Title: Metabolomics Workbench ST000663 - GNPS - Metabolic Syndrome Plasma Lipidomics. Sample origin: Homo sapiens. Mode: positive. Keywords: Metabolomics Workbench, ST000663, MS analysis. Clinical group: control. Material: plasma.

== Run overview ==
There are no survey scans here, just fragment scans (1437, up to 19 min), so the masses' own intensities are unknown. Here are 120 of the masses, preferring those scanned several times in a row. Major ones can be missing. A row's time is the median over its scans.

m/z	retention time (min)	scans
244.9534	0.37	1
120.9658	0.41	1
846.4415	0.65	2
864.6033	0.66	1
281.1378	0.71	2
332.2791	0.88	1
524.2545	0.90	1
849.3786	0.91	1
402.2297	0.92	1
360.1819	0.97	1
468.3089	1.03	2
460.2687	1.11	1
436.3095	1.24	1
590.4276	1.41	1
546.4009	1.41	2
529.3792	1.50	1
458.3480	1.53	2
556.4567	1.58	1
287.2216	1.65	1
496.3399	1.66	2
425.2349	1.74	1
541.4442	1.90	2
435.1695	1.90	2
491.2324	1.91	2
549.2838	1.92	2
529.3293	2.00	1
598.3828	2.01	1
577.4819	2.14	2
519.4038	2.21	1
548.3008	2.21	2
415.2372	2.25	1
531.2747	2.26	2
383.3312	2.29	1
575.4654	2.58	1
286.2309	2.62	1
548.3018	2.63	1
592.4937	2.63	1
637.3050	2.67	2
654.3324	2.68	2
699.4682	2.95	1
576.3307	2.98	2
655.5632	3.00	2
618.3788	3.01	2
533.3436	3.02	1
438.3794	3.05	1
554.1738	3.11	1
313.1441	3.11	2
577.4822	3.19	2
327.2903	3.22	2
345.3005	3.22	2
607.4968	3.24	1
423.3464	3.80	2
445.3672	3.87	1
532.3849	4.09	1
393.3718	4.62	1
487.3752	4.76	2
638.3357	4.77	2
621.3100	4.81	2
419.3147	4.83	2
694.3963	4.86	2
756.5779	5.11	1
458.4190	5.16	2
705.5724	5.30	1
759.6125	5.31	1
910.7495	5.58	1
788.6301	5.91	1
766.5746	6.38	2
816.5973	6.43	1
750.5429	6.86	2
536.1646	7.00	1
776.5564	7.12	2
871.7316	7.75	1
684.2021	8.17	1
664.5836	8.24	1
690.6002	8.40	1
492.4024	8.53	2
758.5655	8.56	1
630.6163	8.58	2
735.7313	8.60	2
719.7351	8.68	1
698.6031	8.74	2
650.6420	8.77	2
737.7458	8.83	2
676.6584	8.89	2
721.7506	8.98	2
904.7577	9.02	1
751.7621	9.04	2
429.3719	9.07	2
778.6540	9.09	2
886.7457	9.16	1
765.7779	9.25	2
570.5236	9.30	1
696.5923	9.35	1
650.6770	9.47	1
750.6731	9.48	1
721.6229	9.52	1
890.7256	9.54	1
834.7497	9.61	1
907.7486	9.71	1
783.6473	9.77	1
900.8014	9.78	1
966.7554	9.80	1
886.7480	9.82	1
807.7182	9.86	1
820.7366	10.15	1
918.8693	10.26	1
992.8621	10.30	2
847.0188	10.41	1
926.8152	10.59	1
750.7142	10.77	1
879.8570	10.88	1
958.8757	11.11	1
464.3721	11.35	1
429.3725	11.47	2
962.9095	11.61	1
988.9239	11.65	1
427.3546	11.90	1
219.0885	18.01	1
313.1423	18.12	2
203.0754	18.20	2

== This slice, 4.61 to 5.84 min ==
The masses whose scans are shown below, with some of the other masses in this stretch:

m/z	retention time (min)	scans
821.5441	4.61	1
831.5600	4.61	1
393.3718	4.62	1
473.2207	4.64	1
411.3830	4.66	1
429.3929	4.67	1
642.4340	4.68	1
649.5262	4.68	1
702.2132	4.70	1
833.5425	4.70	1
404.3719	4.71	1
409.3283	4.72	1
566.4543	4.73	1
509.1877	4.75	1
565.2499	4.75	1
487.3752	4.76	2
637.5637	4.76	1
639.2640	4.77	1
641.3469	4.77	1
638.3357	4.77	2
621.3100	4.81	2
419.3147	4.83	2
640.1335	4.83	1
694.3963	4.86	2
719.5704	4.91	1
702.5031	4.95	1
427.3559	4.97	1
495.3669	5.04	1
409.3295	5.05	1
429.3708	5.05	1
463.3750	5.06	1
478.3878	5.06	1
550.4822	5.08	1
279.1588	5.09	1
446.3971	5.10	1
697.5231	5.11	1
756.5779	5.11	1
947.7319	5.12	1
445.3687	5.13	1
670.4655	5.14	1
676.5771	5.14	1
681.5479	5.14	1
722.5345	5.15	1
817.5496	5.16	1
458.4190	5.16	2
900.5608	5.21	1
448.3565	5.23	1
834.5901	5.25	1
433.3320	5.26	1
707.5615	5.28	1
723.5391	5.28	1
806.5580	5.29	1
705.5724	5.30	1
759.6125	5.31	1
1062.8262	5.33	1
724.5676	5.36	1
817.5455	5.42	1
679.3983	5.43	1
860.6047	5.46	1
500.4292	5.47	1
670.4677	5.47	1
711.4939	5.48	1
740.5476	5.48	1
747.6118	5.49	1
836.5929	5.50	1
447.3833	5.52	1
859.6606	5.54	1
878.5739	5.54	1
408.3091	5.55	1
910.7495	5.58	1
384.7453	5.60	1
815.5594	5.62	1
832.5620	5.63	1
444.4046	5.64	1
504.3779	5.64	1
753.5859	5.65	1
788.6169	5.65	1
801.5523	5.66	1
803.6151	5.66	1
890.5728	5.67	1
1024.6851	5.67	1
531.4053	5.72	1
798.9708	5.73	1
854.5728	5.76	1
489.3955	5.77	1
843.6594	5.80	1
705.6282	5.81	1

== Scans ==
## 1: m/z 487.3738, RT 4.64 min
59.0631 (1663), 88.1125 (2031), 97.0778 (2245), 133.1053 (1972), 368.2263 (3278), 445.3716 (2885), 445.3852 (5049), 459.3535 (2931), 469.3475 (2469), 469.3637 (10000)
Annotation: Precursor loses H2O to 469.3637. Low-mass fragments fit 88.1125 C5H14N+.

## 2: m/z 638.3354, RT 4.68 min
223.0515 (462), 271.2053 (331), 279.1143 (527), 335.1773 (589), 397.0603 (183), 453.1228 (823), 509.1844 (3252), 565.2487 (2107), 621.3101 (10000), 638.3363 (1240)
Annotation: Ion formula probably C33H54NO7P2+.
Candidates for C33H50O7P2 [M+NH4]+, with the chance of each:
  0.39 CC(C)(C)c1ccc(OP2OCC3(CO2)COP(=O)(Oc2ccc(C(C)(C)C)cc2C(C)(C)C)OC3)c(C(C)(C)C)c1
  0.61 none of these
Peak formulas, by exact mass:
  638.3363: precursor
  621.3101: C33H51O7P2+ (NH3 lost)
  565.2487: C29H43O7P2+ (C4H11N lost)
  509.1844: C25H35O7P2+ (C8H19N lost)
  453.1228: C21H27O7P2+ (C12H27N lost)
  223.0515: C11H12O3P+

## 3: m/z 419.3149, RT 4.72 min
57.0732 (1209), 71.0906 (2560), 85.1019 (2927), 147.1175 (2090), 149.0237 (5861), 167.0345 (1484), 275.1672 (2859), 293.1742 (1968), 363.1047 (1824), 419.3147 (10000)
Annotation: Likely formula C26H42O4 ([M+H]+, ion C26H43O4+). Class: Benzene and substituted derivatives. This scan alone may not settle the call.
Candidates for C26H42O4 [M+H]+, with the chance of each:
  0.16 Diisononyl phthalate, CC(C)CCCCCCOC(=O)c1ccccc1C(=O)OCCCCCCC(C)C
  0.04 Octyl decyl phthalate, CCCCCCCCCCOC(=O)c1ccccc1C(=O)OCCCCCCCC
  0.03 bis(4,6-dimethylheptyl) benzene-1,2-dicarboxylate, CC(C)CC(C)CCCOC(=O)c1ccccc1C(=O)OCCCC(C)CC(C)C
  0.77 none of these
Peak formulas, by exact mass:
  419.3147: precursor
  293.1742: C17H25O4+ (C9H18 lost)
  167.0345: C8H7O4+
  149.0237: C8H5O3+
  147.1175: C11H15+
  85.1019: C6H13+

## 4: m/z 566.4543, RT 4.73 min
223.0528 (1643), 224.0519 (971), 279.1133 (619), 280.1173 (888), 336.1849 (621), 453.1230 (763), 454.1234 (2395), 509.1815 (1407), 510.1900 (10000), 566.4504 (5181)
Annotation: Ion formula probably C30H65NO6P+.

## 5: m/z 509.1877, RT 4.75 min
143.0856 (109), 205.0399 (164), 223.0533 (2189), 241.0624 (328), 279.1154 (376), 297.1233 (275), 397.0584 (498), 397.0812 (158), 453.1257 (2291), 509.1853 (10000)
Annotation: Likely metal adduct ion.

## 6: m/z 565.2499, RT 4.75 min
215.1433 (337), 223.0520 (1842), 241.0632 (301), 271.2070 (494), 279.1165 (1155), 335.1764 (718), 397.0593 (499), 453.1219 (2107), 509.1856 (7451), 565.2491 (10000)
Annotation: Ion formula probably C29H43O7P2+.
Peak formulas, by exact mass:
  565.2491: precursor
  509.1856: C25H35O7P2+ (C4H8 lost)
  453.1219: C21H27O7P2+ (C8H16 lost)
  397.0593: C17H19O7P2+ (C12H24 lost)
  271.2070: C19H27O+
  223.0520: C11H12O3P+
  215.1433: C15H19O+

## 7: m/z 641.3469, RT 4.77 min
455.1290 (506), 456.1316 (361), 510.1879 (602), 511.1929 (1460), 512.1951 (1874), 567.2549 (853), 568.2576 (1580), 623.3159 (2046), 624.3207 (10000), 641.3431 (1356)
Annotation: Ranked ion formulas (unconfirmed): C28H53N2O14+, score 0.26; C41H45N4O3+, score 0.19. Precursor loses NH3 to 624.3207.

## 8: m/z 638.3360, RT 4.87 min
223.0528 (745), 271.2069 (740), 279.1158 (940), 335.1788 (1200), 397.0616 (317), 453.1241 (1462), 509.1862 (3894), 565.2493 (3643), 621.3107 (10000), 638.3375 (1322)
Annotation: Ion formula probably C33H54NO7P2+.
Candidates for C33H50O7P2 [M+NH4]+, with the chance of each:
  0.39 CC(C)(C)c1ccc(OP2OCC3(CO2)COP(=O)(Oc2ccc(C(C)(C)C)cc2C(C)(C)C)OC3)c(C(C)(C)C)c1
  0.61 none of these
Peak formulas, by exact mass:
  638.3375: precursor
  621.3107: C33H51O7P2+ (NH3 lost)
  565.2493: C29H43O7P2+ (C4H11N lost)
  509.1862: C25H35O7P2+ (C8H19N lost)
  453.1241: C21H27O7P2+ (C12H27N lost)
  271.2069: C19H27O+

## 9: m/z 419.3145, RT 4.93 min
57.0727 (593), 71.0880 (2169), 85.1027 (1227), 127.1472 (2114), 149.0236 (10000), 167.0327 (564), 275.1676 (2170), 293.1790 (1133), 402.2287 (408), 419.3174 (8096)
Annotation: Composition C26H43O4+; not identified further. Class: Benzene and substituted derivatives. This scan alone may not settle the call.
Candidates for C26H42O4 [M+H]+, with the chance of each:
  0.14 Diisononyl phthalate, CC(C)CCCCCCOC(=O)c1ccccc1C(=O)OCCCCCCC(C)C
  0.04 Octyl decyl phthalate, CCCCCCCCCCOC(=O)c1ccccc1C(=O)OCCCCCCCC
  0.03 Dinonyl phthalate, CCCCCCCCCOC(=O)c1ccccc1C(=O)OCCCCCCCCC
  0.79 none of these
Peak formulas, by exact mass:
  419.3174: precursor
  149.0236: C8H5O3+
  127.1472: C9H19+

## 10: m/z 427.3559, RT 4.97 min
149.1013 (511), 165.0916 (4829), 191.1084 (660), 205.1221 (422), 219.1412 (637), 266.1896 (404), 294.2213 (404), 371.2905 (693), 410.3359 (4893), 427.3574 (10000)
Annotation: Composition C29H47O2+; not identified further. This scan alone may not settle the call.

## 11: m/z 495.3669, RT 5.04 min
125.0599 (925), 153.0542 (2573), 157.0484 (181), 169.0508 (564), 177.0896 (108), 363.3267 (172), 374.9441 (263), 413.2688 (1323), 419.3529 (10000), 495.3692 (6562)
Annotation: Ranked ion formulas (unconfirmed): C29H51O6+, score 0.77. If right, neutral C29H50O6, [M+H]+. If C29H51O6+: assigned product ions: 419.3529 C27H47O3+, 169.0508 C8H9O4+, 153.0542 C8H9O3+, 125.0599 C7H9O2+.

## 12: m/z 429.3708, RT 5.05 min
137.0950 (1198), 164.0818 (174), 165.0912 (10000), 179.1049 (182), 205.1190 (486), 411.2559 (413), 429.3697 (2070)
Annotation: Likely formula C29H48O2 ([M+H]+, ion C29H49O2+). Class: Prenol lipids.
Candidates for C29H48O2 [M+H]+, with the chance of each:
  0.19 Cc1c(C)c2c(c(C)c1O)CCC(C)(C=CCC(C)CCCC(C)CCCC(C)C)O2
  0.05 Cc1c(C)c2c(c(C)c1O)CCC(C)(CCCC(C)CCCC(C)CCC1CC1C)O2
  0.04 C=C(C)C(CCC(C)CCCC(C)C)CCC1(C)CCc2c(C)c(O)c(C)c(C)c2O1
  0.03 CCCCCCCCCCCCCC=CCC1(C)CCc2c(C)c(O)c(C)c(C)c2O1
  0.69 none of these
Peak formulas, by exact mass:
  429.3697: precursor
  165.0912: C10H13O2+
  137.0950: C9H13O+

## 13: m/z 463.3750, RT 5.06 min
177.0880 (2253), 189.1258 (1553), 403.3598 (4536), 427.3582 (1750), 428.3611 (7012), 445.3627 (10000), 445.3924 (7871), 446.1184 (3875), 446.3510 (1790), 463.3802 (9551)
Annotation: Composition C29H51O4+; not identified further. This scan alone may not settle the call.

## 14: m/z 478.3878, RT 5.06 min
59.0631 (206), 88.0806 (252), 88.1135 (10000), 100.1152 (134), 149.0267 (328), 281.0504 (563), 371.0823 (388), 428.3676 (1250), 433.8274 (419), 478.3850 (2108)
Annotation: Composition C29H52NO4+; not identified further. This scan alone may not settle the call.

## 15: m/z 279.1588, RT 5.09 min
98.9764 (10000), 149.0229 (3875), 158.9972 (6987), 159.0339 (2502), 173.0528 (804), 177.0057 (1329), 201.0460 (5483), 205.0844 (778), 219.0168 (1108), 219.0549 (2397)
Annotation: Reads as calcium adduct ion (CaC10H27N2O4+).

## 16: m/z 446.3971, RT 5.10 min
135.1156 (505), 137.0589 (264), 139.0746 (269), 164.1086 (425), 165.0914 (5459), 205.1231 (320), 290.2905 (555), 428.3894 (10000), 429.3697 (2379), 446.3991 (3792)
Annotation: Comes out with scan 12, and the two masses fit one molecule, C29H48O2, as [M+H]+ there and [M+NH4]+ here. So this ion is probably C29H52NO2+.
Peak formulas, by exact mass:
  446.3991: precursor
  428.3894: C29H50NO+ (H2O lost)
  165.0914: C10H13O2+

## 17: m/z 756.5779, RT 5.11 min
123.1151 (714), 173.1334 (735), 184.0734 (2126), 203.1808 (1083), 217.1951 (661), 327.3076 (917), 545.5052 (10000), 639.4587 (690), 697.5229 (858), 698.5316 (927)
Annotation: Ion formula probably C46H78NO7+.
Peak formulas, by exact mass:
  698.5316: C43H72NO6+ (C3H6O lost)
  639.4587: C40H63O6+ (C6H15NO lost)
  545.5052: C40H65+
  217.1951: C16H25+
  203.1808: C15H23+
  173.1334: C13H17+

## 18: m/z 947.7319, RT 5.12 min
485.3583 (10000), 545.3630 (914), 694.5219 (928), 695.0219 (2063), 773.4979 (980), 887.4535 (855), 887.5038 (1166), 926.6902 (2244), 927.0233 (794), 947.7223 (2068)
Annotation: Ion formula probably C58H100NaO8+. This ion alone may not settle the call.
Peak formulas, by exact mass:
  947.7223: precursor
  545.3630: C34H50NaO4+
  485.3583: C29H50NaO4+

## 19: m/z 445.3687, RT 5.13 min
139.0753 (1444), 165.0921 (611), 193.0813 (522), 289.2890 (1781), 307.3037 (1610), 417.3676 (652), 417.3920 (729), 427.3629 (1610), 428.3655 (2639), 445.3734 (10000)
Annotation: Unknown.

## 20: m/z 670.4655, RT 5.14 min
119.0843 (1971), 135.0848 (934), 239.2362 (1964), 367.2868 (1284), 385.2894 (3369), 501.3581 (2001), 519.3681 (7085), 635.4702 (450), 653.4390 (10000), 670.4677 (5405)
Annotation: Ion formula probably C40H64NO7+.
Peak formulas, by exact mass:
  670.4677: precursor
  653.4390: C40H61O7+ (NH3 lost)
  519.3681: C31H51O6+ (C9H13NO lost)
  501.3581: C31H49O5+ (C9H15NO2 lost)
  239.2362: C16H31O+

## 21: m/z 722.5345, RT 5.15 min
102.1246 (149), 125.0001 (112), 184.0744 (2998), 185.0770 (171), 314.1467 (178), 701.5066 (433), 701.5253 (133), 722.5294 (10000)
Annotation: Likely formula C38H76NO9P ([M+H]+, ion C38H77NO9P+).
Peak formulas, by exact mass:
  722.5294: precursor
  184.0744: C5H15NO4P+

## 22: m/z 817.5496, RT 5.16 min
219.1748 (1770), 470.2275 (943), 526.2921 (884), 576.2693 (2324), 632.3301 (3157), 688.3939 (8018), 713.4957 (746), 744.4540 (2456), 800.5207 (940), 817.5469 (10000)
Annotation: Ion formula probably C48H73N4O7+. This scan alone may not settle the call.
Peak formulas, by exact mass:
  817.5469: precursor
  800.5207: C48H70N3O7+ (NH3 lost)
  744.4540: C44H62N3O7+ (C4H11N lost)
  713.4957: C44H65N4O4+ (C4H8O3 lost)
  688.3939: C40H54N3O7+ (C8H19N lost)
  632.3301: C36H46N3O7+ (C12H27N lost)
  576.2693: C32H38N3O7+
  470.2275: C25H32N3O6+
  219.1748: C15H23O+

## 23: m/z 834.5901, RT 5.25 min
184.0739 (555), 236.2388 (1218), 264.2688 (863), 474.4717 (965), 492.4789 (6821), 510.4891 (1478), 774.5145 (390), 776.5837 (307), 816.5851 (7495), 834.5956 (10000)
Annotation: Tentatively the lipid Hex2Cer 32:1;O2 (C44H83NO13, [M+H]+).
Peak formulas, by exact mass:
  834.5956: precursor
  816.5851: C44H82NO12+ (H2O lost)
  776.5837: C42H82NO11+ (C2H2O2 lost)
  510.4891: C32H64NO3+
  492.4789: C32H62NO2+
  264.2688: C18H34N+
  236.2388: C16H30N+

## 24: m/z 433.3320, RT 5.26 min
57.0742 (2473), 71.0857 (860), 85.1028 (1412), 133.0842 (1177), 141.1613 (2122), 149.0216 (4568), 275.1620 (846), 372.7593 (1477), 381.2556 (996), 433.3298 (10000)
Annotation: Ion formula probably C27H45O4+. This scan alone may not settle the call.

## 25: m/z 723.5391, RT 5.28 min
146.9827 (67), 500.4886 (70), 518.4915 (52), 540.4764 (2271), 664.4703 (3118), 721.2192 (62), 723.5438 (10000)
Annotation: Tentatively the lipid SM 34:2;O2 (C39H77N2O6P, [M+Na]+).
Peak formulas, by exact mass:
  723.5438: precursor
  664.4703: C36H68NNaO6P+ (C3H9N lost)

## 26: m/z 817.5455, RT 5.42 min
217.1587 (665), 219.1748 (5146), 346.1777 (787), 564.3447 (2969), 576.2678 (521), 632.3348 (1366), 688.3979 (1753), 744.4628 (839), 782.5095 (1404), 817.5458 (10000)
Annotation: Likely formula C48H69N3O7 ([M+NH4]+, ion C48H73N4O7+). Class: Benzene and substituted derivatives.
Candidates for C48H69N3O7 [M+NH4]+, with the chance of each:
  0.12 CC(C)(C)c1cc(Cn2c(=O)n(Cc3cc(C(C)(C)C)c(O)c(C(C)(C)C)c3)c(=O)n(C(O)c3cc(C(C)(C)C)c(O)c(C(C)(C)C)c3)c2=O)cc(C(C)(C)C)c1O (in silico)
  0.04 CC(C)(C)c1cc(Cn2c(=O)n(Cc3cc(C(C)(C)C)c(O)c(C(C)(C)C)c3)c(=O)n(Cc3cc(C(C)(C)C)c(O)c(C(C)(C)CO)c3)c2=O)cc(C(C)(C)C)c1O (in silico)
  0.84 none of these
Peak formulas, by exact mass:
  817.5458: precursor
  782.5095: C48H68N3O6+ (H2O + NH3 lost)
  744.4628: C44H62N3O7+ (C4H11N lost)
  688.3979: C40H54N3O7+ (C8H19N lost)
  632.3348: C36H46N3O7+ (C12H27N lost)
  576.2678: C32H38N3O7+
  564.3447: C33H46N3O5+
  346.1777: C18H24N3O4+
  219.1748: C15H23O+
  217.1587: C15H21O+

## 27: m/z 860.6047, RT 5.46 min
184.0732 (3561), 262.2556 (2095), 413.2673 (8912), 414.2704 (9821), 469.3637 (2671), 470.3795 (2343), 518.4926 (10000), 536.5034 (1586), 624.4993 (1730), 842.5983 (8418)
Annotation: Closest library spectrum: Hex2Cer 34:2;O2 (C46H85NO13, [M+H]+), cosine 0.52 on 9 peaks; too weak to name it. Precursor loses H2O to 842.5983, C12H20O10 to 536.5034.

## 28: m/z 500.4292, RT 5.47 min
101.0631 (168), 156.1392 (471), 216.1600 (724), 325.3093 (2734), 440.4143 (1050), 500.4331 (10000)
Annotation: Ion formula probably C29H58NO5+. This scan alone may not settle the call.
Peak formulas, by exact mass:
  500.4331: precursor
  325.3093: C21H41O2+ (C8H17NO3 lost)
  216.1600: C11H22NO3+
  156.1392: C9H18NO+

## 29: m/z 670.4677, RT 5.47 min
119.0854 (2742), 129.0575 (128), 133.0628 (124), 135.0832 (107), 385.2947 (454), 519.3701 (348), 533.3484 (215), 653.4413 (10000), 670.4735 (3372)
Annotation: Likely formula C40H60O7 ([M+NH4]+, ion C40H64NO7+).
Peak formulas, by exact mass:
  670.4735: precursor
  653.4413: C40H61O7+ (NH3 lost)
  385.2947: C22H41O5+
  119.0854: C9H11+

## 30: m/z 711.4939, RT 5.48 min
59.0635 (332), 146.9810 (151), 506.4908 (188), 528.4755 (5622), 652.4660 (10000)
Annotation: Ion formula probably C42H67N2O7+. This ion alone may not settle the call.
Peak formulas, by exact mass:
  652.4660: C41H64O6+•

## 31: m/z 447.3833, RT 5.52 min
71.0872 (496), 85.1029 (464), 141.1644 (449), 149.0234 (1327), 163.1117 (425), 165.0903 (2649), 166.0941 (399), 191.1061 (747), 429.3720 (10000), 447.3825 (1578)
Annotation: [M+H]+ of C29H50O3; a weak lead is Tocopherylquinone, CC1=C(C)C(=O)C(CCC(C)(O)CCCC(C)CCCC(C)CCCC(C)C)=C(C)C1=O or something close to it. Class: Prenol lipids.
Peak formulas, by exact mass:
  447.3825: precursor
  429.3720: C29H49O2+ (H2O lost)
  191.1061: C12H15O2+
  165.0903: C10H13O2+
  163.1117: C11H15O+
  141.1644: C10H21+

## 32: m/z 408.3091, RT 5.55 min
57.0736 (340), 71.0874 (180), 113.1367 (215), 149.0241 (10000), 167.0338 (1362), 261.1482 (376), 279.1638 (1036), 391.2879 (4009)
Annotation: Likely formula C24H38O4 ([M+NH4]+, ion C24H42NO4+). Class: Benzene and substituted derivatives.
Peak formulas, by exact mass:
  167.0338: C8H7O4+
  149.0241: C8H5O3+

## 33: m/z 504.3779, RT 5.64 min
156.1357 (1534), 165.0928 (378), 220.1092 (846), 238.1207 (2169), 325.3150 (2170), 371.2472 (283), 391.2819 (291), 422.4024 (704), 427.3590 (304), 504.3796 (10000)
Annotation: Unknown.

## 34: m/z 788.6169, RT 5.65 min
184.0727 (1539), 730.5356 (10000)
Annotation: Tentatively the lipid PC 36:1 (C44H86NO8P, [M+H]+).
Peak formulas, by exact mass:
  730.5356: C40H77NO8P+ (C4H10 lost)
  184.0727: C5H15NO4P+

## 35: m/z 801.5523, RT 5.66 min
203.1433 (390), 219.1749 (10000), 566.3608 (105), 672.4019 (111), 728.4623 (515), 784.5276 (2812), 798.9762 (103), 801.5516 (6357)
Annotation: [M+NH4]+ of C48H69N3O6; best candidate, uncertain: Irganox 3114, CC(C)(C)c1cc(Cn2c(=O)n(Cc3cc(C(C)(C)C)c(O)c(C(C)(C)C)c3)c(=O)n(Cc3cc(C(C)(C)C)c(O)c(C(C)(C)C)c3)c2=O)cc(C(C)(C)C)c1O. Class: Benzene and substituted derivatives.
Candidates for C48H69N3O6 [M+NH4]+, with the chance of each:
  0.66 Irganox 3114, CC(C)(C)c1cc(Cn2c(=O)n(Cc3cc(C(C)(C)C)c(O)c(C(C)(C)C)c3)c(=O)n(Cc3cc(C(C)(C)C)c(O)c(C(C)(C)C)c3)c2=O)cc(C(C)(C)C)c1O
  0.34 none of these
Peak formulas, by exact mass:
  801.5516: precursor
  784.5276: C48H70N3O6+ (NH3 lost)
  728.4623: C44H62N3O6+ (C4H11N lost)
  219.1749: C15H23O+

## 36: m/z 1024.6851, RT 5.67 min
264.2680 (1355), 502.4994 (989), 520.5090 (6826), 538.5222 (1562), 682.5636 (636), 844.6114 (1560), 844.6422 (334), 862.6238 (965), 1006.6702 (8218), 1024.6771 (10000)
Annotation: Likely formula C52H97NO18 ([M+H]+, ion C52H98NO18+). Class: Sphingolipids.
Candidates for C52H97NO18 [M+H]+, with the chance of each:
  0.27 CCCCCCCCCCCCCC=CC(O)C(COC1OC(CO)C(OC2OC(CO)C(OC3OC(CO)C(O)C(O)C3O)C(O)C2O)C(O)C1O)NC(=O)CCCCCCCCCCCCCCC
  0.07 iGb3Cer d18:1/16:0, CCCCCCCCCCCCCC=CC(O)C(COC1OC(CO)C(OC2OC(CO)C(O)C(OC3OC(CO)C(O)C(O)C3O)C2O)C(O)C1O)NC(=O)CCCCCCCCCCCCCCC
  0.04 CCCCCCCCCCCCCC=CC(O)C(COC1OC(COC2OC(COC3OC(CO)C(O)C(O)C3O)C(O)C(O)C2O)C(O)C(O)C1O)NC(=O)CCCCCCCCCCCCCCC
  0.62 none of these
Peak formulas, by exact mass:
  1024.6771: precursor
  1006.6702: C52H96NO17+ (H2O lost)
  862.6238: C46H88NO13+ (C6H10O5 lost)
  844.6114: C46H86NO12+ (C6H12O6 lost)
  682.5636: C40H76NO7+
  502.4994: C34H64NO+
  264.2680: C18H34N+

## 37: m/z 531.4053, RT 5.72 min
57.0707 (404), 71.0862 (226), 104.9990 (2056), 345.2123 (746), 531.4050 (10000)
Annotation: Likely formula C30H58O5S ([M+H]+, ion C30H59O5S+).

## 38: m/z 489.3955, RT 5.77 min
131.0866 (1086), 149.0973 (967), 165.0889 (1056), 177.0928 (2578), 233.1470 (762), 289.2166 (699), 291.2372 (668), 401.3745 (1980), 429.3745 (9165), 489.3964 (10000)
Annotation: Ion formula probably C31H53O4+. This scan alone may not settle the call.
Peak formulas, by exact mass:
  489.3964: precursor
  429.3745: C29H49O2+ (C2H4O2 lost)
  289.2166: C19H29O2+
  149.0973: C10H13O+
  131.0866: C10H11+

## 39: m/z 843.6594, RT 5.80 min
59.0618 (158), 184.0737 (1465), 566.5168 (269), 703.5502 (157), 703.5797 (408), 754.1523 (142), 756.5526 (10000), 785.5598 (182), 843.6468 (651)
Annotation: Likely formula C47H88NO8P ([M+NH4]+, ion C47H92N2O8P+).
Peak formulas, by exact mass:
  756.5526: C42H79NO8P+ (C5H13N lost)
  184.0737: C5H15NO4P+

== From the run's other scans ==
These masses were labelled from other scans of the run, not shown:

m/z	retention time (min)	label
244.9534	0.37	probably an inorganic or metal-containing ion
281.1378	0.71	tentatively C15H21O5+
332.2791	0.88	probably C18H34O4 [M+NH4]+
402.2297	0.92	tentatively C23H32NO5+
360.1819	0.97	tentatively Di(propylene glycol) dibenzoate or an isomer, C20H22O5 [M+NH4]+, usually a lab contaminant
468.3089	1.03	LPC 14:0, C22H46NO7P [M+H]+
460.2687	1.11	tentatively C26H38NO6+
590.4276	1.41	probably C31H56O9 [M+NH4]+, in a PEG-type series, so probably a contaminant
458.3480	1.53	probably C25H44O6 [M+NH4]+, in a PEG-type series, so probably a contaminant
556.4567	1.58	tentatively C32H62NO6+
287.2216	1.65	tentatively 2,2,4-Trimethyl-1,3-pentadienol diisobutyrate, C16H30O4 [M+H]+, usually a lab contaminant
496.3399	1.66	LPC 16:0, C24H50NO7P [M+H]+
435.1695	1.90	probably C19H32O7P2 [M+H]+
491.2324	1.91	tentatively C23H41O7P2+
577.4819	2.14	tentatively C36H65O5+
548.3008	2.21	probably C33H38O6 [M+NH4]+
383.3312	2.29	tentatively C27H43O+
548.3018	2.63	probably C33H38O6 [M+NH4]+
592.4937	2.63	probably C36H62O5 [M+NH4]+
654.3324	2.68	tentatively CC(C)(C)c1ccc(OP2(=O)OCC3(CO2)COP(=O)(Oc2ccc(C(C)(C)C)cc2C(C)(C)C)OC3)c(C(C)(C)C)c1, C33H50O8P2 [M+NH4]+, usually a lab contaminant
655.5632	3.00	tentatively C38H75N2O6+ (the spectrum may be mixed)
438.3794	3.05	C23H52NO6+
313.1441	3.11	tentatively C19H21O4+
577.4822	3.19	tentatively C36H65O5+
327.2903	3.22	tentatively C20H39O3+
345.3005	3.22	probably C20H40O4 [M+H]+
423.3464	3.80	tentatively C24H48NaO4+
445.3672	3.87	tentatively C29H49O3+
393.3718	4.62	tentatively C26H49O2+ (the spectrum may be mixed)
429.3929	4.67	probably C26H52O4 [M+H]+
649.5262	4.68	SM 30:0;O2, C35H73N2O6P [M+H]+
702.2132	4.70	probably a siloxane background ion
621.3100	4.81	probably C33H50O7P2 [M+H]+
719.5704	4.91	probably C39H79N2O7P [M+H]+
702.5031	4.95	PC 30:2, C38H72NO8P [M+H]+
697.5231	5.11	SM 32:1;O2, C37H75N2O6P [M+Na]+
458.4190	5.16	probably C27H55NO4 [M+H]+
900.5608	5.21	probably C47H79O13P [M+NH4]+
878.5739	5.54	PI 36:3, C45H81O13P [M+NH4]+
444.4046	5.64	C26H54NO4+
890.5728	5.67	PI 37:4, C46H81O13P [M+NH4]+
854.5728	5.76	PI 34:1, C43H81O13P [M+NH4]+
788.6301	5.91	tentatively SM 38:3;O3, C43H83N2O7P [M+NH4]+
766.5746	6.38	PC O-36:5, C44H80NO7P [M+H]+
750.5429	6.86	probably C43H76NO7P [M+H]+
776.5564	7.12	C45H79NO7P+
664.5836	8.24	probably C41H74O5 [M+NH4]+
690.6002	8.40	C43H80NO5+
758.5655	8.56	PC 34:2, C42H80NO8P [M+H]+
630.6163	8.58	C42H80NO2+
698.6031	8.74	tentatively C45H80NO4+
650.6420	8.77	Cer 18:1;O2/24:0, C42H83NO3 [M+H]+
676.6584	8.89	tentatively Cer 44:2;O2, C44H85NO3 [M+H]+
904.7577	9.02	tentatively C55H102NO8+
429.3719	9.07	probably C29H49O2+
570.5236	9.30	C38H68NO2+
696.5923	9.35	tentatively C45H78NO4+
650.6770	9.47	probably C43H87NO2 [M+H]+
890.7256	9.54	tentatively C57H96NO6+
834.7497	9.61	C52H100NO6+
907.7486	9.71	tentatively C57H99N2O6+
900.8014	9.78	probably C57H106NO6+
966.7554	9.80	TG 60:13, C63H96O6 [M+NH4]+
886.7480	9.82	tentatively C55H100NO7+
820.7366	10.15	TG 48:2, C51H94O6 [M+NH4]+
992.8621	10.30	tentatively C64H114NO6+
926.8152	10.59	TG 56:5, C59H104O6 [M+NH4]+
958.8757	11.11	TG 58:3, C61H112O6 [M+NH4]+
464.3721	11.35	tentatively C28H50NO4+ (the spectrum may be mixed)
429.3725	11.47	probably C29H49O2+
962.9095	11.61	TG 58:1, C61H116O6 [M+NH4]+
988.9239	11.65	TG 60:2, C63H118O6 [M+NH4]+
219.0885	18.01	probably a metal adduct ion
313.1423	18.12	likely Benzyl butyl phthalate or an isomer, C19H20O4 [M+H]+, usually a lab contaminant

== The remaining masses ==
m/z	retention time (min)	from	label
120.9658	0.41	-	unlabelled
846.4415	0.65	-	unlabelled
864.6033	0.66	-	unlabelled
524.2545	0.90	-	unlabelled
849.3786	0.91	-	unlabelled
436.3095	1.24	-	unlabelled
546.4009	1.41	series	likely a PEG-type polymer or detergent, one of a series with steps of C2H4O
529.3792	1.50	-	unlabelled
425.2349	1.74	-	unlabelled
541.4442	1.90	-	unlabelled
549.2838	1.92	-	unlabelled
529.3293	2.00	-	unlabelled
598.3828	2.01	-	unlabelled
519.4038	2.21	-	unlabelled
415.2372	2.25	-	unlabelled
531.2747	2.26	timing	probably [M+H]+ of the molecule that gives 548.3008 (C33H38O6)
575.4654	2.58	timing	probably [M+H]+ of the molecule that gives 592.4937 (C36H62O5)
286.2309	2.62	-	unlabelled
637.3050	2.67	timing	probably [M+H]+ of the molecule that gives 654.3324 (C33H50O8P2), usually a lab contaminant
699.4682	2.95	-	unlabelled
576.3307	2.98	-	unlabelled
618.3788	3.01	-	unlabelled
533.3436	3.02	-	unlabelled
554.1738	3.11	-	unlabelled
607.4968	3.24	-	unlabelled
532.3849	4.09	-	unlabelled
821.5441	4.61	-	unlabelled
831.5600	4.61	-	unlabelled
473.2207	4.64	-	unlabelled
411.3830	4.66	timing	probably [M+H-H2O]+ of the molecule that gives 429.3929 (C26H52O4)
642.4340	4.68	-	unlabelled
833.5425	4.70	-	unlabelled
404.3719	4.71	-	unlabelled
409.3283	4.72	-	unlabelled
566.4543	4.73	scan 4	tentatively C30H65NO6P+
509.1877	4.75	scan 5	probably a metal adduct ion
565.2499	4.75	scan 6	tentatively C29H43O7P2+
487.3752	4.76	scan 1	unlabelled
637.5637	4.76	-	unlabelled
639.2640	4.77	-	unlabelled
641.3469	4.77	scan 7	unlabelled
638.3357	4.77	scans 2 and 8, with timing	probably [M+NH4]+ of the molecule that gives 621.3100 (C33H50O7P2)
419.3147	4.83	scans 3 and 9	probably C26H42O4 [M+H]+
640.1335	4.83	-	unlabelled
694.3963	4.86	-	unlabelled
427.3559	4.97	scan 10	probably C29H47O2+
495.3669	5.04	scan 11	unlabelled
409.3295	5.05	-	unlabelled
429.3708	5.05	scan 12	probably C29H48O2 [M+H]+
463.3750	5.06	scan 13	probably C29H51O4+
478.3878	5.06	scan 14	probably C29H52NO4+
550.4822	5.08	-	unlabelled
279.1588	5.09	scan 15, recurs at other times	probably a calcium adduct ion (perhaps background, or a peak's tail)
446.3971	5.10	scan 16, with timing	probably [M+NH4]+ of the molecule that gives 429.3708 (C29H48O2)
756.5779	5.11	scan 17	tentatively C46H78NO7+
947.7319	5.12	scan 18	tentatively C58H100NaO8+
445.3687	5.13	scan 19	unlabelled
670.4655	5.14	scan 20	tentatively C40H64NO7+
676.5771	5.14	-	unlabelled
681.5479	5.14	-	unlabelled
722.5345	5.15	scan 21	probably C38H76NO9P [M+H]+
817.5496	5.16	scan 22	tentatively C48H73N4O7+
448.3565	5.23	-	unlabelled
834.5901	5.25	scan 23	tentatively Hex2Cer 32:1;O2, C44H83NO13 [M+H]+
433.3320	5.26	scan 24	tentatively C27H45O4+
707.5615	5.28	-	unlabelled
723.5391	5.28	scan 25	tentatively SM 34:2;O2, C39H77N2O6P [M+Na]+
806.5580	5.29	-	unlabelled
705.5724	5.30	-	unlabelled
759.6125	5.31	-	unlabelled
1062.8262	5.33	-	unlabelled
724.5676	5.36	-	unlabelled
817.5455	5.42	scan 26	probably C48H69N3O7 [M+NH4]+
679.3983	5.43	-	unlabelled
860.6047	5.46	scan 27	unlabelled
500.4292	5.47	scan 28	tentatively C29H58NO5+
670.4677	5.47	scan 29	probably C40H60O7 [M+NH4]+
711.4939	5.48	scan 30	tentatively C42H67N2O7+
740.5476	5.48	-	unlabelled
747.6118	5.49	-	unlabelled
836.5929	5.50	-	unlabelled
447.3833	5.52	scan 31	tentatively Tocopherylquinone or an isomer, C29H50O3 [M+H]+
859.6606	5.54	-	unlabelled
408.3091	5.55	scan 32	probably C24H38O4 [M+NH4]+
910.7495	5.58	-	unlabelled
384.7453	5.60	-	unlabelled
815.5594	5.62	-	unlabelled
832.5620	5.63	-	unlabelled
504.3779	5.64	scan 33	unlabelled
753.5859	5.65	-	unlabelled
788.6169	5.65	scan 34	tentatively PC 36:1, C44H86NO8P [M+H]+
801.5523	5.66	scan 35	tentatively Irganox 3114, C48H69N3O6 [M+NH4]+, usually a lab contaminant
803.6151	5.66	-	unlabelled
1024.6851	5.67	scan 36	probably C52H97NO18 [M+H]+
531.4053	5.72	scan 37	probably C30H58O5S [M+H]+
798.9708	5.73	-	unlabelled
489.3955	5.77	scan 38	tentatively C31H53O4+
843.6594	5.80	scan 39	probably C47H88NO8P [M+NH4]+
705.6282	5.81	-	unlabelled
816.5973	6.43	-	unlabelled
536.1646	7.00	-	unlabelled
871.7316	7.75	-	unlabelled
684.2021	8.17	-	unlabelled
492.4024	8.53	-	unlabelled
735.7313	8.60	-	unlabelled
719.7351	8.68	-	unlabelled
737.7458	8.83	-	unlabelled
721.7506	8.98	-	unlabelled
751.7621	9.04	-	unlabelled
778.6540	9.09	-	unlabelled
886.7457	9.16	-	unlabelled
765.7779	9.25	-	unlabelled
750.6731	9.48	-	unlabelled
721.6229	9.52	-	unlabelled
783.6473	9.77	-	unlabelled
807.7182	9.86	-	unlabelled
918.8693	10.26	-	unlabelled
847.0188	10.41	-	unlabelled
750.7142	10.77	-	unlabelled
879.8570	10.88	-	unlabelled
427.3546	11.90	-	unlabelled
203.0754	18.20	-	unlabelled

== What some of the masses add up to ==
- At 2.21 min, 2 masses probably come from one molecule, C33H38O6: 548.3008 [M+NH4]+ and 531.2747 [M+H]+.
- At 2.63 min, 2 masses probably come from one molecule, C36H62O5: 592.4937 [M+NH4]+ and 575.4654 [M+H]+.
- At 2.68 min, 2 masses probably come from one molecule, tentatively CC(C)(C)c1ccc(OP2(=O)OCC3(CO2)COP(=O)(Oc2ccc(C(C)(C)C)cc2C(C)(C)C)OC3)c(C(C)(C)C)c1 (C33H50O8P2), usually a lab contaminant: 654.3324 [M+NH4]+ and 637.3050 [M+H]+.
- At 4.67 min, 2 masses probably come from one molecule, C26H52O4: 429.3929 [M+H]+ and 411.3830 [M+H-H2O]+.
- At 4.81 min, 2 masses probably come from one molecule, C33H50O7P2: 621.3100 [M+H]+ and 638.3357 [M+NH4]+.
- At 5.05 min, 2 masses probably come from one molecule, C29H48O2: 429.3708 [M+H]+ and 446.3971 [M+NH4]+.